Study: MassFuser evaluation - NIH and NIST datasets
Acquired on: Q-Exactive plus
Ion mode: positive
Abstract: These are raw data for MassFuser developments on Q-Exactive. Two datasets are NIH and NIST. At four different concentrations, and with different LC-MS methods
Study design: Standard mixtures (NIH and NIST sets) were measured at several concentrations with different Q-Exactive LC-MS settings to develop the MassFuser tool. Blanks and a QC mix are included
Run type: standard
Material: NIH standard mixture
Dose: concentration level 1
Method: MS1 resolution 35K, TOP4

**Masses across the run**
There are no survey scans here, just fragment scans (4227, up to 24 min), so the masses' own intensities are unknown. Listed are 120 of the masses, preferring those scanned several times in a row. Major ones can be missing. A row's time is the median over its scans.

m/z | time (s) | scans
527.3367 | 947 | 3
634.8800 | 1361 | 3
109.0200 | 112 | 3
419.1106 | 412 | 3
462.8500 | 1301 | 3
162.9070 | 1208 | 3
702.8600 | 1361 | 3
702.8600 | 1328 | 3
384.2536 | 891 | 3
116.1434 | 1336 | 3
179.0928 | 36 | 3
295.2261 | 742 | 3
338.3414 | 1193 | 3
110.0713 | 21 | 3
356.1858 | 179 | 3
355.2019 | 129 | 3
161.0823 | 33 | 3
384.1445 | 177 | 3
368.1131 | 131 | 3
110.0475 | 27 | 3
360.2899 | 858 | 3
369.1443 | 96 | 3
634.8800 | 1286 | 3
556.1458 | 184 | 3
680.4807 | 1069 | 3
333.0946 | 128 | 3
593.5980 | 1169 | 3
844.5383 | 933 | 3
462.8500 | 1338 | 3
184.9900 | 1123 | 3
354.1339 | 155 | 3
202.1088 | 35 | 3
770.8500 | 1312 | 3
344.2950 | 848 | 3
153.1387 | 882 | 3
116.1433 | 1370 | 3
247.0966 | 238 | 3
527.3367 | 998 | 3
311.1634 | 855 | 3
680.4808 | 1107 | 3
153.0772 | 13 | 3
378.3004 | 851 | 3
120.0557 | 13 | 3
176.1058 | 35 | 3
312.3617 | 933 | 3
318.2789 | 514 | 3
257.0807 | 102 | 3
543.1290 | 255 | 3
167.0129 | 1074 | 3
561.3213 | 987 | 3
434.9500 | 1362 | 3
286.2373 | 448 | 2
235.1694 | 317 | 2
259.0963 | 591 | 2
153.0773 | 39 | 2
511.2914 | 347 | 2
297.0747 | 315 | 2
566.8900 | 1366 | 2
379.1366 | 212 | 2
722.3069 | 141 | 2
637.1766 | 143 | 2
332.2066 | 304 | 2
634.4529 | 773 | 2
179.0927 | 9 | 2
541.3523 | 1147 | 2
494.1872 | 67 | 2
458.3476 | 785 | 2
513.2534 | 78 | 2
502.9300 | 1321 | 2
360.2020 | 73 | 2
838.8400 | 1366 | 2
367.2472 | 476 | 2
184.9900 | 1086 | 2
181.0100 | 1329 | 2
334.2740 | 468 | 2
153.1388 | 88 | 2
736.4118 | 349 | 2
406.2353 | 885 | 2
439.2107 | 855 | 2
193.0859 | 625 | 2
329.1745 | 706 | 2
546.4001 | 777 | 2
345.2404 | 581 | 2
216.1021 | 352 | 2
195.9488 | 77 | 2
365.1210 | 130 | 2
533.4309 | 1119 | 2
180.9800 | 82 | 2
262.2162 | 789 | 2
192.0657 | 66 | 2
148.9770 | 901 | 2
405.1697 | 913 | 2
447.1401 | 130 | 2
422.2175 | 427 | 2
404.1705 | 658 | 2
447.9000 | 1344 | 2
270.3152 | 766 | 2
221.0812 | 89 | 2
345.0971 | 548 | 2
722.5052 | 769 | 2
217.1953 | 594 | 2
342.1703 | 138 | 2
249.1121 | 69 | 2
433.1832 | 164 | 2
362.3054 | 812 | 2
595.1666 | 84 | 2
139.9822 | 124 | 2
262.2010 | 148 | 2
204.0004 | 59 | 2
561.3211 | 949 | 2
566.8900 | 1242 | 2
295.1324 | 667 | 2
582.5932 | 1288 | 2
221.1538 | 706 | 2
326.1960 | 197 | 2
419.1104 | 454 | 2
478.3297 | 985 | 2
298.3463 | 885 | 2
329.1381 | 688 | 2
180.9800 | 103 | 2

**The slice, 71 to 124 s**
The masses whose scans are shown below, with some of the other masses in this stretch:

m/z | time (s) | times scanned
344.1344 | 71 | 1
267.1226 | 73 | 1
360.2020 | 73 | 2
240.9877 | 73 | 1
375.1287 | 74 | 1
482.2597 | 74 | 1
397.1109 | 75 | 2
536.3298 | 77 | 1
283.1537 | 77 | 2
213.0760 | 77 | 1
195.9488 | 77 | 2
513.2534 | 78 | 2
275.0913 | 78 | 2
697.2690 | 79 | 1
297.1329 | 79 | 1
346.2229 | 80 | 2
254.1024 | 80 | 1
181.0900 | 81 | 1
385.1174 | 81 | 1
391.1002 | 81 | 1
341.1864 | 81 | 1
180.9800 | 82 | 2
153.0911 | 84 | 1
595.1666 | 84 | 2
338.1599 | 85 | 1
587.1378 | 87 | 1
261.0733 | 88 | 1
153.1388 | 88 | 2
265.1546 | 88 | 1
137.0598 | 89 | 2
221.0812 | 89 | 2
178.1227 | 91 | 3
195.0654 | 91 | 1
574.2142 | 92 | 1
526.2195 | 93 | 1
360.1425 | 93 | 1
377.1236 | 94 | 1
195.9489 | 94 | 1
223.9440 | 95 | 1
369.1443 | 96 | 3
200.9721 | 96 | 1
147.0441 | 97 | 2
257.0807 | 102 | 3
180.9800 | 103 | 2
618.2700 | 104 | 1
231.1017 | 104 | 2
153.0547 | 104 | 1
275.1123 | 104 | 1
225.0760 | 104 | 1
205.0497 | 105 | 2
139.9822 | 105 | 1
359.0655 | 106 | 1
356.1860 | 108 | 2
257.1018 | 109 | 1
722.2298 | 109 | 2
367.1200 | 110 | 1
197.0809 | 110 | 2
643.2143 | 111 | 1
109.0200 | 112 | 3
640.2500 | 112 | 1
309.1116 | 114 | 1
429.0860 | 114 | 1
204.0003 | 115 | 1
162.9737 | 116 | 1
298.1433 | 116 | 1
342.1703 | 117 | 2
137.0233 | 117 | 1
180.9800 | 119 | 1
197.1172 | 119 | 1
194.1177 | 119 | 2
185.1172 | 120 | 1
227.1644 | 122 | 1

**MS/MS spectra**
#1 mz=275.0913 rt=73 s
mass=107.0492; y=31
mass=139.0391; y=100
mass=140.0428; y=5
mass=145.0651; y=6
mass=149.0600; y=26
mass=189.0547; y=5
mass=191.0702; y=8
Level 3: C15H14O5 | [M+H]+ | Afzelechin or isomer | Oc1ccc(C2Oc3cc(O)cc(O)c3CC2O)cc1. Class: Phenylpropanoids and polyketides / Flavonoids.
Peak assignments:
- 107.0492: C7H7O+
- 139.0391: C7H7O3+
- 145.0651: C10H9O+
- 149.0600: C9H9O2+
- 191.0702: C11H11O3+ (C4H4O2 lost)

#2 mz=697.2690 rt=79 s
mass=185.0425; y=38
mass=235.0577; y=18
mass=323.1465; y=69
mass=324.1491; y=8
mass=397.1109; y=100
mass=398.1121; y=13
Best ion formula, uncertain: C31H46NaO16+.
Peak assignments:
- 185.0425: C6H10NaO5+
- 235.0577: C10H12NaO5+
- 323.1465: C15H24NaO6+
- 397.1109: C16H22NaO10+
Possible structures for C31H46O16 [M+Na]+ (probability):
- C=C1C(O)CC2C(C(=O)O)=COC(OC3OC(CO)C(O)C(O)C3OC3OCC(O)(COC(=O)C(C)=CCCC(C)CCO)C3O)C12 (13%)
- something else (87%)

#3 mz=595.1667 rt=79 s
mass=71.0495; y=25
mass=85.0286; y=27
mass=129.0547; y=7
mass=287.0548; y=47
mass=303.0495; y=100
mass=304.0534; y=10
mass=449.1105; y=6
[M+H]+, C27H30O15, CC1OC(Oc2cc(O)c3c(=O)c(OC4OC(C)C(O)C(O)C4O)c(-c4ccc(O)c(O)c4)oc3c2)C(O)C(O)C1O, Quercetin-3,7-O-alpha-L-dirhamnopyranoside [level 2] No standard was run, so an isomer is possible. Compound class: Phenylpropanoids and polyketides / Flavonoids.
Peak assignments:
- 71.0495: C4H7O+
- 85.0286: C4H5O2+
- 129.0547: C6H9O3+
- 287.0548: C15H11O6+
- 303.0495: C15H11O7+

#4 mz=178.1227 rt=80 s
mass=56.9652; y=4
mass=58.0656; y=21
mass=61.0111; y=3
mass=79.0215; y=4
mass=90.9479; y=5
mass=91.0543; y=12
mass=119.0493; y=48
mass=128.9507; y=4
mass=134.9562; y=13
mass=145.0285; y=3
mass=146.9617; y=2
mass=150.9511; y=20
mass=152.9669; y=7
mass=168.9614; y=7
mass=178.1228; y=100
C11H16NO+; most likely C11H15NO as [M+H]+. No structure assigned.
Peak assignments:
- 58.0656: C3H8N+
- 91.0543: C7H7+ (C4H9NO lost)
- 119.0493: C8H7O+ (C3H9N lost)
- 178.1228: precursor

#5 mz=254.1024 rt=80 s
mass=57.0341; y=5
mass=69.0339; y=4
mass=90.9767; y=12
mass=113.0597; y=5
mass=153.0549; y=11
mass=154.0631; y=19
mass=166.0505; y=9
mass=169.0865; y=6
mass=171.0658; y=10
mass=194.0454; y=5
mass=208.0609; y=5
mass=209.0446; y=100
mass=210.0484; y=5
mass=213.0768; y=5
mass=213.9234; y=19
The ion is C12H16NO5+. This ion alone may not settle the call.
Peak assignments:
- 57.0341: C3H5O+
- 69.0339: C4H5O+
- 113.0597: C6H9O2+
- 153.0549: C8H9O3+
- 154.0631: C8H10O3+•
- 166.0505: C8H8NO3+ (C4H8O2 lost)
- 169.0865: C9H13O3+ (C3H3NO2 lost)
- 171.0658: C8H11O4+ (C4H5NO lost)
- 194.0454: C9H8NO4+ (C3H8O lost)
- 208.0609: C10H10NO4+ (C2H6O lost)
- 209.0446: C10H9O5+ (C2H7N lost)
- 213.0768: C10H13O5+ (C2H3N lost)

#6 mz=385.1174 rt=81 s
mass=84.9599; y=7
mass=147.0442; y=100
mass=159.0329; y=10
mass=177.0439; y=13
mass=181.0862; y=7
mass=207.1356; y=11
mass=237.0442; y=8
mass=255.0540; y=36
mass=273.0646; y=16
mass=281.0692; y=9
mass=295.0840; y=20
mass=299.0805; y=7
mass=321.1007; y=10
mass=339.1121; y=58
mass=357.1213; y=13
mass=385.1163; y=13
Reads as calcium adduct ion (CaC16H25O8+).

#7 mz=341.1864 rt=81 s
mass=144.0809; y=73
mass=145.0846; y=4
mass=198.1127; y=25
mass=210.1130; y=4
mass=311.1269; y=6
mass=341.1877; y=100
Tentatively Yohimbic Acid, O=C(O)C1C(O)CCC2CN3CCc4c([nH]c5ccccc45)C3CC21 (C20H24N2O3, [M+H]+).
Peak assignments:
- 144.0809: C10H10N+
- 198.1127: C10H16NO3+
- 210.1130: C11H16NO3+
- 341.1877: precursor
Possible structures for C20H24N2O3 [M+H]+ (probability):
- Yohimbic Acid, O=C(O)C1C(O)CCC2CN3CCc4c([nH]c5ccccc45)C3CC21 (52%)
- O=C(O)C1CCCC2CN3CCc4c([nH]c5ccccc45)C3C(O)C21 (7%)
- CC1OCC(C(=O)O)C2CC3c4[nH]c5ccccc5c4CCN3CC12 (in silico) (4%)
- something else (37%)

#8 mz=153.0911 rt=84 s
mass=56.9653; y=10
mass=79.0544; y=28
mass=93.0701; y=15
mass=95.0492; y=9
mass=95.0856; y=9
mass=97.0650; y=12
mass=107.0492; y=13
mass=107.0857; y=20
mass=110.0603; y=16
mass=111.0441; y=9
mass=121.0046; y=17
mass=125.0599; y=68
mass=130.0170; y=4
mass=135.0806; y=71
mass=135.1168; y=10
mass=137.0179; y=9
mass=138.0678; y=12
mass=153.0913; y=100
Best ion formula, uncertain: C9H13O2+. May be an in-source fragment.
Peak assignments:
- 79.0544: C6H7+ (C3H6O2 lost)
- 93.0701: C7H9+ (C2H4O2 lost)
- 95.0492: C6H7O+ (C3H6O lost)
- 95.0856: C7H11+ (C2H2O2 lost)
- 97.0650: C6H9O+ (C3H4O lost)
- 107.0492: C7H7O+ (C2H6O lost)
- 107.0857: C8H11+ (CH2O2 lost)
- 111.0441: C6H7O2+ (C3H6 lost)
- 125.0599: C7H9O2+ (C2H4 lost)
- 135.0806: C9H11O+ (H2O lost)
- 138.0678: C8H10O2+•
- 153.0913: precursor

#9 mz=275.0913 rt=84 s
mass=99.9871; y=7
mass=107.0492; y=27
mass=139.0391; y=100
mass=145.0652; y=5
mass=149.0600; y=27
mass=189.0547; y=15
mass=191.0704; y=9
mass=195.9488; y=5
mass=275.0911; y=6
Level 3: C15H14O5 | [M+H]+ | Afzelechin or isomer | Oc1ccc(C2Oc3cc(O)cc(O)c3CC2O)cc1. Belongs to Flavonoids.
Peak assignments:
- 107.0492: C7H7O+
- 139.0391: C7H7O3+
- 145.0652: C10H9O+
- 149.0600: C9H9O2+
- 191.0704: C11H11O3+ (C4H4O2 lost)
- 275.0911: precursor

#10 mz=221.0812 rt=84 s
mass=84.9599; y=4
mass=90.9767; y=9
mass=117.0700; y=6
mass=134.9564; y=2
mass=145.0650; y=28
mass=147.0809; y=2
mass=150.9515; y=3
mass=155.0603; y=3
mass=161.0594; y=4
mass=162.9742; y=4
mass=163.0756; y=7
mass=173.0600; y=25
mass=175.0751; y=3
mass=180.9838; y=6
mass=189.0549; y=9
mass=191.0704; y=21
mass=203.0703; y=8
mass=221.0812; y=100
The ion is C12H13O4+. Likely class: Tetralins.
Peak assignments:
- 117.0700: C9H9+
- 145.0650: C10H9O+ (C2H4O3 lost)
- 147.0809: C10H11O+ (C2H2O3 lost)
- 161.0594: C10H9O2+ (C2H4O2 lost)
- 163.0756: C10H11O2+ (C2H2O2 lost)
- 173.0600: C11H9O2+ (CH4O2 lost)
- 175.0751: C11H11O2+ (CH2O2 lost)
- 189.0549: C11H9O3+ (CH4O lost)
- 191.0704: C11H11O3+ (CH2O lost)
- 203.0703: C12H11O3+ (H2O lost)
- 221.0812: precursor

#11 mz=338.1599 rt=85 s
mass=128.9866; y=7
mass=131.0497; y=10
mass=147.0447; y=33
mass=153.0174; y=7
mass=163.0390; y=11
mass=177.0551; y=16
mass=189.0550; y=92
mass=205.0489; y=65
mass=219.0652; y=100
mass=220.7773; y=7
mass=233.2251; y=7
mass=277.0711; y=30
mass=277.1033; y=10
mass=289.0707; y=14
C17H24NO6+; most likely C17H20O6 as [M+NH4]+. No structure assigned.
Peak assignments:
- 131.0497: C9H7O+
- 147.0447: C9H7O2+
- 153.0174: C7H5O4+
- 163.0390: C9H7O3+
- 177.0551: C10H9O3+
- 189.0550: C11H9O3+
- 205.0489: C11H9O4+
- 219.0652: C12H11O4+

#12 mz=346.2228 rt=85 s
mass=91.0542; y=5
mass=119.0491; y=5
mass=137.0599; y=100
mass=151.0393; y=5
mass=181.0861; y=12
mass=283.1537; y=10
Level 4: C17H32NO6+.
Peak assignments:
- 91.0542: C7H7+
- 119.0491: C8H7O+
- 137.0599: C8H9O2+
- 151.0393: C8H7O3+
- 181.0861: C10H13O3+
- 283.1537: C15H23O5+

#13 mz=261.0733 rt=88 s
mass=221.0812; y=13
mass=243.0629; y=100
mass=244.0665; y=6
C12H14NaO5+; most likely C12H14O5 as [M+Na]+. No structure assigned.
Peak assignments:
- 221.0812: C12H13O4+ (HNaO lost)
- 243.0629: C12H12NaO4+ (H2O lost)

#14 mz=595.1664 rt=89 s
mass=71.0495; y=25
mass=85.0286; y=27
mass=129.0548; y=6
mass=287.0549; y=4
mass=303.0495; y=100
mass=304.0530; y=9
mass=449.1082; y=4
[M+H]+, C27H30O15, CC1OC(Oc2cc(O)c3c(=O)c(OC4OC(C)C(O)C(O)C4O)c(-c4ccc(O)c(O)c4)oc3c2)C(O)C(O)C1O, Quercetin-3,7-O-alpha-L-dirhamnopyranoside [level 2] A positional isomer or stereoisomer could give the same spectrum. (Phenylpropanoids and polyketides / Flavonoids).
Peak assignments:
- 71.0495: C4H7O+
- 85.0286: C4H5O2+
- 129.0548: C6H9O3+
- 287.0549: C15H11O6+
- 303.0495: C15H11O7+

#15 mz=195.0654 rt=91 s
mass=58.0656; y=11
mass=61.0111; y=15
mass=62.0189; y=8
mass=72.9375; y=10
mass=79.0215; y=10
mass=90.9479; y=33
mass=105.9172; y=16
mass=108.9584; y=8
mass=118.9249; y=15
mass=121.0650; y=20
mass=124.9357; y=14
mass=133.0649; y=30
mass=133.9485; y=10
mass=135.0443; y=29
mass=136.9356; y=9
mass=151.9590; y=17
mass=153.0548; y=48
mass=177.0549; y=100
The ion is C10H11O4+.
Peak assignments:
- 121.0650: C8H9O+ (C2H2O3 lost)
- 133.0649: C9H9O+ (CH2O3 lost)
- 135.0443: C8H7O2+ (C2H4O2 lost)
- 153.0548: C8H9O3+ (C2H2O lost)
- 177.0549: C10H9O3+ (H2O lost)

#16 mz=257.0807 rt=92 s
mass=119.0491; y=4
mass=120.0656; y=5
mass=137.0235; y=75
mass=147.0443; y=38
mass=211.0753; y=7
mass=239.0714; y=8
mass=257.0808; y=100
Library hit: isoliquiritigenin; C15H12O4; [M+H]+; O=C(C=Cc1ccc(O)cc1)c1ccc(O)cc1O. Alternative with the same formula: Liquiritigenin (O=C1CC(c2ccc(O)cc2)Oc2cc(O)ccc21). (Phenylpropanoids and polyketides > Linear 1,3-diarylpropanoids).
Peak assignments:
- 119.0491: C8H7O+
- 137.0235: C7H5O3+
- 147.0443: C9H7O2+
- 211.0753: C14H11O2+ (CH2O2 lost)
- 239.0714: C15H11O3+ (H2O lost)
- 257.0808: precursor

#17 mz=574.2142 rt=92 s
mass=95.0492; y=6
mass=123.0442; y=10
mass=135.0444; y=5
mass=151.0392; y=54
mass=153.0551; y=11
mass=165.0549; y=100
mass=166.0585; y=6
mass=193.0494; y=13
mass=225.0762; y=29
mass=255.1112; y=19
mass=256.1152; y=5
Tentatively CC=C1C(OC2OC(CO)C(O)C(O)C2O)OC=C(C(=O)OC)C1CC(=O)OCC(O)c1ccc(O)c(O)c1 or a related isomer (C25H32O14, [M+NH4]+). Likely class: Prenol lipids.
Peak assignments:
- 95.0492: C6H7O+
- 123.0442: C7H7O2+
- 135.0444: C8H7O2+
- 151.0392: C8H7O3+
- 153.0551: C8H9O3+
- 165.0549: C9H9O3+
- 193.0494: C10H9O4+
- 225.0762: C11H13O5+
- 255.1112: C12H17NO5+•
Possible structures for C25H32O14 [M+NH4]+ (probability):
- CC=C1C(OC2OC(CO)C(O)C(O)C2O)OC=C(C(=O)OC)C1CC(=O)OCC(O)c1ccc(O)c(O)c1 (33%)
- something else (67%)

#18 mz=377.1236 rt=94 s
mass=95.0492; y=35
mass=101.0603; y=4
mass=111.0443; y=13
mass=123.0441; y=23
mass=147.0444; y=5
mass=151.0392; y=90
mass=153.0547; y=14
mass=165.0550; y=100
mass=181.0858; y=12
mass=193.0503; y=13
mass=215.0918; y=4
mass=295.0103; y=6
Best ion formula, uncertain: C19H21O8+.
Peak assignments:
- 95.0492: C6H7O+
- 101.0603: C5H9O2+
- 111.0443: C6H7O2+
- 123.0441: C7H7O2+
- 147.0444: C9H7O2+
- 151.0392: C8H7O3+
- 153.0547: C8H9O3+
- 165.0550: C9H9O3+
- 181.0858: C10H13O3+
- 193.0503: C10H9O4+
- 215.0918: C10H15O5+

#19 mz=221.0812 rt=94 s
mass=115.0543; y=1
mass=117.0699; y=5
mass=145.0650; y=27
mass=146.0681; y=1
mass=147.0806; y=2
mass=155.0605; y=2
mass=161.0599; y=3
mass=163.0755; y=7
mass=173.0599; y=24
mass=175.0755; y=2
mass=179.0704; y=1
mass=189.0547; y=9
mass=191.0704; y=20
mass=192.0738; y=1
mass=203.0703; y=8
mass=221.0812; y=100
The ion is C12H13O4+. Likely class: Tetralins.
Peak assignments:
- 115.0543: C9H7+
- 117.0699: C9H9+
- 145.0650: C10H9O+ (C2H4O3 lost)
- 147.0806: C10H11O+ (C2H2O3 lost)
- 161.0599: C10H9O2+ (C2H4O2 lost)
- 163.0755: C10H11O2+ (C2H2O2 lost)
- 173.0599: C11H9O2+ (CH4O2 lost)
- 175.0755: C11H11O2+ (CH2O2 lost)
- 179.0704: C10H11O3+ (C2H2O lost)
- 189.0547: C11H9O3+ (CH4O lost)
- 191.0704: C11H11O3+ (CH2O lost)
- 203.0703: C12H11O3+ (H2O lost)
- 221.0812: precursor

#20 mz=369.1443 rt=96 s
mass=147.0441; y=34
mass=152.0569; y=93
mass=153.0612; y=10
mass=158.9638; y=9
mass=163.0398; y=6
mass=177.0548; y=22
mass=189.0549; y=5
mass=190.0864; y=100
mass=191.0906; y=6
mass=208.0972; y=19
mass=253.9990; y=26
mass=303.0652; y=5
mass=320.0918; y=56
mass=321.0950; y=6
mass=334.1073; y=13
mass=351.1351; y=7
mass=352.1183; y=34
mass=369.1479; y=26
C20H21N2O5+; most likely C20H20N2O5 as [M+H]+. No structure assigned.
Peak assignments:
- 147.0441: C9H7O2+
- 163.0398: C9H7O3+
- 177.0548: C10H9O3+
- 189.0549: C11H9O3+
- 190.0864: C11H12NO2+
- 208.0972: C11H14NO3+
- 320.0918: C19H14NO4+
- 334.1073: C20H16NO4+ (H2O + NH3 lost)
- 351.1351: C20H19N2O4+ (H2O lost)
- 352.1183: C20H18NO5+ (NH3 lost)
- 369.1479: precursor

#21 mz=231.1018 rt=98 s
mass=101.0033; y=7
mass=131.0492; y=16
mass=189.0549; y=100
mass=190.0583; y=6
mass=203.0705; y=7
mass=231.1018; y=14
The ion is C14H15O3+. Likely class: Coumarins and derivatives.
Peak assignments:
- 131.0492: C9H7O+
- 189.0549: C11H9O3+ (C3H6 lost)
- 203.0705: C12H11O3+ (C2H4 lost)
- 231.1018: precursor

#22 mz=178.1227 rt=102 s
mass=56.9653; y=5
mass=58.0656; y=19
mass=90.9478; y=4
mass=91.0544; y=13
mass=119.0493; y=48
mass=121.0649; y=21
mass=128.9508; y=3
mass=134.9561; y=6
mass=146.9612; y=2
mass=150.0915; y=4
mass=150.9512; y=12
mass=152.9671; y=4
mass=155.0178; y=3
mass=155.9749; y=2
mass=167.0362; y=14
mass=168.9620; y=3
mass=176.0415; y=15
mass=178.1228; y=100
C11H16NO+; most likely C11H15NO as [M+H]+. No structure assigned.
Peak assignments:
- 58.0656: C3H8N+
- 91.0544: C7H7+ (C4H9NO lost)
- 119.0493: C8H7O+ (C3H9N lost)
- 121.0649: C8H9O+ (C3H7N lost)
- 150.0915: C9H12NO+ (C2H4 lost)
- 178.1228: precursor

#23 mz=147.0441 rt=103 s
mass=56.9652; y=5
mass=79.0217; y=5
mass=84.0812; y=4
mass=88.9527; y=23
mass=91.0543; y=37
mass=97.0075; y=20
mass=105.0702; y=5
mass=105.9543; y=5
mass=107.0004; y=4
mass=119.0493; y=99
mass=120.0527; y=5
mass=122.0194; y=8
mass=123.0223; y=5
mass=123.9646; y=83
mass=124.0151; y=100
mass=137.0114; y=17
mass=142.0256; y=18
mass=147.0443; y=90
The ion is C9H7O2+.

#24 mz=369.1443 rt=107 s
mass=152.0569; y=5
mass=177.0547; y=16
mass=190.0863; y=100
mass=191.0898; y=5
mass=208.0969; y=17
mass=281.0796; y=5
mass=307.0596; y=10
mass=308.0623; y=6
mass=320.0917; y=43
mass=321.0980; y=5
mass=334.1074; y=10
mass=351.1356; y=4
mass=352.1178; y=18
C20H21N2O5+; most likely C20H20N2O5 as [M+H]+. No structure assigned.
Peak assignments:
- 177.0547: C10H9O3+
- 190.0863: C11H12NO2+
- 208.0969: C11H14NO3+
- 320.0917: C19H14NO4+
- 334.1074: C20H16NO4+ (H2O + NH3 lost)
- 351.1356: C20H19N2O4+ (H2O lost)
- 352.1178: C20H18NO5+ (NH3 lost)

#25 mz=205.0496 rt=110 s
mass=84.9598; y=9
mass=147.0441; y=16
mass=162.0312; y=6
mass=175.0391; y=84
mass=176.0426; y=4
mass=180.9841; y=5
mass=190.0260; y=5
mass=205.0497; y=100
The ion is C11H9O4+.
Peak assignments:
- 147.0441: C9H7O2+ (C2H2O2 lost)
- 175.0391: C10H7O3+ (CH2O lost)
- 205.0497: precursor
Possible structures for C11H8O4 [M+H]+ (probability):
- 7-methoxy-2-oxo-2H-chromene-8-carbaldehyde, COc1ccc2ccc(=O)oc2c1C=O (11%)
- something else (89%)

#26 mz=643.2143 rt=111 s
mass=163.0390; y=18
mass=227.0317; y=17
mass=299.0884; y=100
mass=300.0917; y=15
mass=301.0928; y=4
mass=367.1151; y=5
No confident formula. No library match.

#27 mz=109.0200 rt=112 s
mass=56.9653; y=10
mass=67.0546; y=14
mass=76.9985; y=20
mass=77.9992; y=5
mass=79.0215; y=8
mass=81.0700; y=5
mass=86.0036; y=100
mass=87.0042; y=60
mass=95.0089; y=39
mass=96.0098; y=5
No confident formula. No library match.

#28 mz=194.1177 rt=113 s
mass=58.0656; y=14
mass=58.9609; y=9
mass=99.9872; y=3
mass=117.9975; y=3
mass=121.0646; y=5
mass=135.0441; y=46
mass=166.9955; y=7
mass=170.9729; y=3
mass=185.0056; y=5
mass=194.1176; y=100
C11H16NO2+; most likely C11H15NO2 as [M+H]+. No structure assigned.
Peak assignments:
- 58.0656: C3H8N+
- 121.0646: C8H9O+ (C3H7NO lost)
- 135.0441: C8H7O2+ (C3H9N lost)
- 194.1176: precursor

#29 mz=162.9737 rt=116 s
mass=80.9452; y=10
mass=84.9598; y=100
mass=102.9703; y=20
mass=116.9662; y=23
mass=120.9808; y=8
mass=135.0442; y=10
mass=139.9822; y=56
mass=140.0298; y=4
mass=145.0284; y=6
Likely inorganic or metal-containing ion.

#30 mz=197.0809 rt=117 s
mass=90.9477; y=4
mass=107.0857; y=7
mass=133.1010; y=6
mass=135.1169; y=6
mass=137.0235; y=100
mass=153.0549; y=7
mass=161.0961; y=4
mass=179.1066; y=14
The ion is C10H13O4+.
Peak assignments:
- 107.0857: C8H11+ (C2H2O4 lost)
- 137.0235: C7H5O3+ (C3H8O lost)
- 153.0549: C8H9O3+ (C2H4O lost)

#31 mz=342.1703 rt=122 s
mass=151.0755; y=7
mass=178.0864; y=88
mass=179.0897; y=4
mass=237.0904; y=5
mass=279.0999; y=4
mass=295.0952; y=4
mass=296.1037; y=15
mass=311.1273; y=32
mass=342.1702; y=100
The ion is C20H24NO4+. Likely class: Protoberberine alkaloids and derivatives.
Peak assignments:
- 151.0755: C9H11O2+
- 178.0864: C10H12NO2+
- 237.0904: C16H13O2+
- 296.1037: C18H16O4+•
- 311.1273: C19H19O4+ (CH5N lost)
- 342.1702: precursor

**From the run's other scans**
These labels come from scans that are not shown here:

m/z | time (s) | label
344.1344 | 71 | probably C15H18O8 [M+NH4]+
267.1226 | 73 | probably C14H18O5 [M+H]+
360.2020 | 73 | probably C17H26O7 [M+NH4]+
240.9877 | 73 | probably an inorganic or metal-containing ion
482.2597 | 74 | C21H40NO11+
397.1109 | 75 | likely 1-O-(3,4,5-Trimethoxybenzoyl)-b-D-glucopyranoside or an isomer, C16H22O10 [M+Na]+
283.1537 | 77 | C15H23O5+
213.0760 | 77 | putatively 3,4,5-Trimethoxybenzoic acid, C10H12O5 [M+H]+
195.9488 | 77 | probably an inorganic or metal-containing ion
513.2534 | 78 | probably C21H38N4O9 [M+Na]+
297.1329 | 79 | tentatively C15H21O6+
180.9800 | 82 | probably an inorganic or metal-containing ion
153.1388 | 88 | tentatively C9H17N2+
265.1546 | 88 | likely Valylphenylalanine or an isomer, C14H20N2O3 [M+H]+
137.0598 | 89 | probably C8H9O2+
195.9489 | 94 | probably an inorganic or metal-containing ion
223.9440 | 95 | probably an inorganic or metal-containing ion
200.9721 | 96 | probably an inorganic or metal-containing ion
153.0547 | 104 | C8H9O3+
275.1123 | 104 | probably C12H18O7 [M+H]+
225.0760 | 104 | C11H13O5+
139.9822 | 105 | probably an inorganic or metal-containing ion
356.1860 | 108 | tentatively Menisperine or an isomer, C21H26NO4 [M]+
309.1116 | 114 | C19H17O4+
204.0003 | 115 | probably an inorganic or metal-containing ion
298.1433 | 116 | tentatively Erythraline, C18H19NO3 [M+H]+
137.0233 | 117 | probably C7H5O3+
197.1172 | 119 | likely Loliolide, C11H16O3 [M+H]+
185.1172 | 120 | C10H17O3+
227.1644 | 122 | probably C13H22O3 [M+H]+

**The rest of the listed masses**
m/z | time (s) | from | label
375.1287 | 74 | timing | probably [M+H]+ of the molecule that gives 397.1109 (C16H22O10)
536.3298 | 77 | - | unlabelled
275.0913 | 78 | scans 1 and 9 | tentatively Afzelechin or an isomer, C15H14O5 [M+H]+
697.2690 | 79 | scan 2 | tentatively C31H46NaO16+
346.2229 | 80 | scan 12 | C17H32NO6+
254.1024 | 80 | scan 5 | probably C12H16NO5+
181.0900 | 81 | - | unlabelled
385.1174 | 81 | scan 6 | probably a calcium adduct ion
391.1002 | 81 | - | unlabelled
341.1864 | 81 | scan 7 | tentatively Yohimbic Acid, C20H24N2O3 [M+H]+
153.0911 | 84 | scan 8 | tentatively C9H13O2+
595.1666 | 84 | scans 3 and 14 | putatively Quercetin-3,7-O-alpha-L-dirhamnopyranoside or an isomer, C27H30O15 [M+H]+
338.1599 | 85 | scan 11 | probably C17H20O6 [M+NH4]+
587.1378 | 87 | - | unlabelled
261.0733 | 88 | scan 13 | probably C12H14O5 [M+Na]+
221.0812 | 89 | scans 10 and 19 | C12H13O4+
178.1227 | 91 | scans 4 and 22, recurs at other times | probably C11H15NO [M+H]+ (perhaps background, or a peak's tail)
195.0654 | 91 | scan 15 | C10H11O4+
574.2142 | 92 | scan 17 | tentatively CC=C1C(OC2OC(CO)C(O)C(O)C2O)OC=C(C(=O)OC)C1CC(=O)OCC(O)c1ccc(O)c(O)c1 or an isomer, C25H32O14 [M+NH4]+
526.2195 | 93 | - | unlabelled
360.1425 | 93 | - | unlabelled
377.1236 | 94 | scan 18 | tentatively C19H21O8+
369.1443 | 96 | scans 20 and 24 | probably C20H20N2O5 [M+H]+
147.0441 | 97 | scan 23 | probably C9H7O2+
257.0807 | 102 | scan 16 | putatively isoliquiritigenin or an isomer, C15H12O4 [M+H]+
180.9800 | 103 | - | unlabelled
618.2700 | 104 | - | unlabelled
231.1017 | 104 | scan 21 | C14H15O3+
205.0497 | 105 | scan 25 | C11H9O4+
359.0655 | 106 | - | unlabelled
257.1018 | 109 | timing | probably [M+H-H2O]+ of the molecule that gives 275.1123 (C12H18O7)
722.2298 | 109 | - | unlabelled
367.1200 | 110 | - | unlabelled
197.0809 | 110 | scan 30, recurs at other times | C10H13O4+ (perhaps background, or a peak's tail)
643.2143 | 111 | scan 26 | unlabelled
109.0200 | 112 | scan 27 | unlabelled
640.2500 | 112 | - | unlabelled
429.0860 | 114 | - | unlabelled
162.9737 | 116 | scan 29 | probably an inorganic or metal-containing ion
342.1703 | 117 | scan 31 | C20H24NO4+
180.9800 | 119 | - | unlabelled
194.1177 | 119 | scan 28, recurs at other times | probably C11H15NO2 [M+H]+ (perhaps background, or a peak's tail)

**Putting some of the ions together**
- At 75 s, 2 masses probably come from one molecule, likely 1-O-(3,4,5-Trimethoxybenzoyl)-b-D-glucopyranoside or an isomer (C16H22O10): 397.1109 [M+Na]+ and 375.1287 [M+H]+.
- At 104 s, 2 masses probably come from one molecule, C12H18O7: 275.1123 [M+H]+ and 257.1018 [M+H-H2O]+.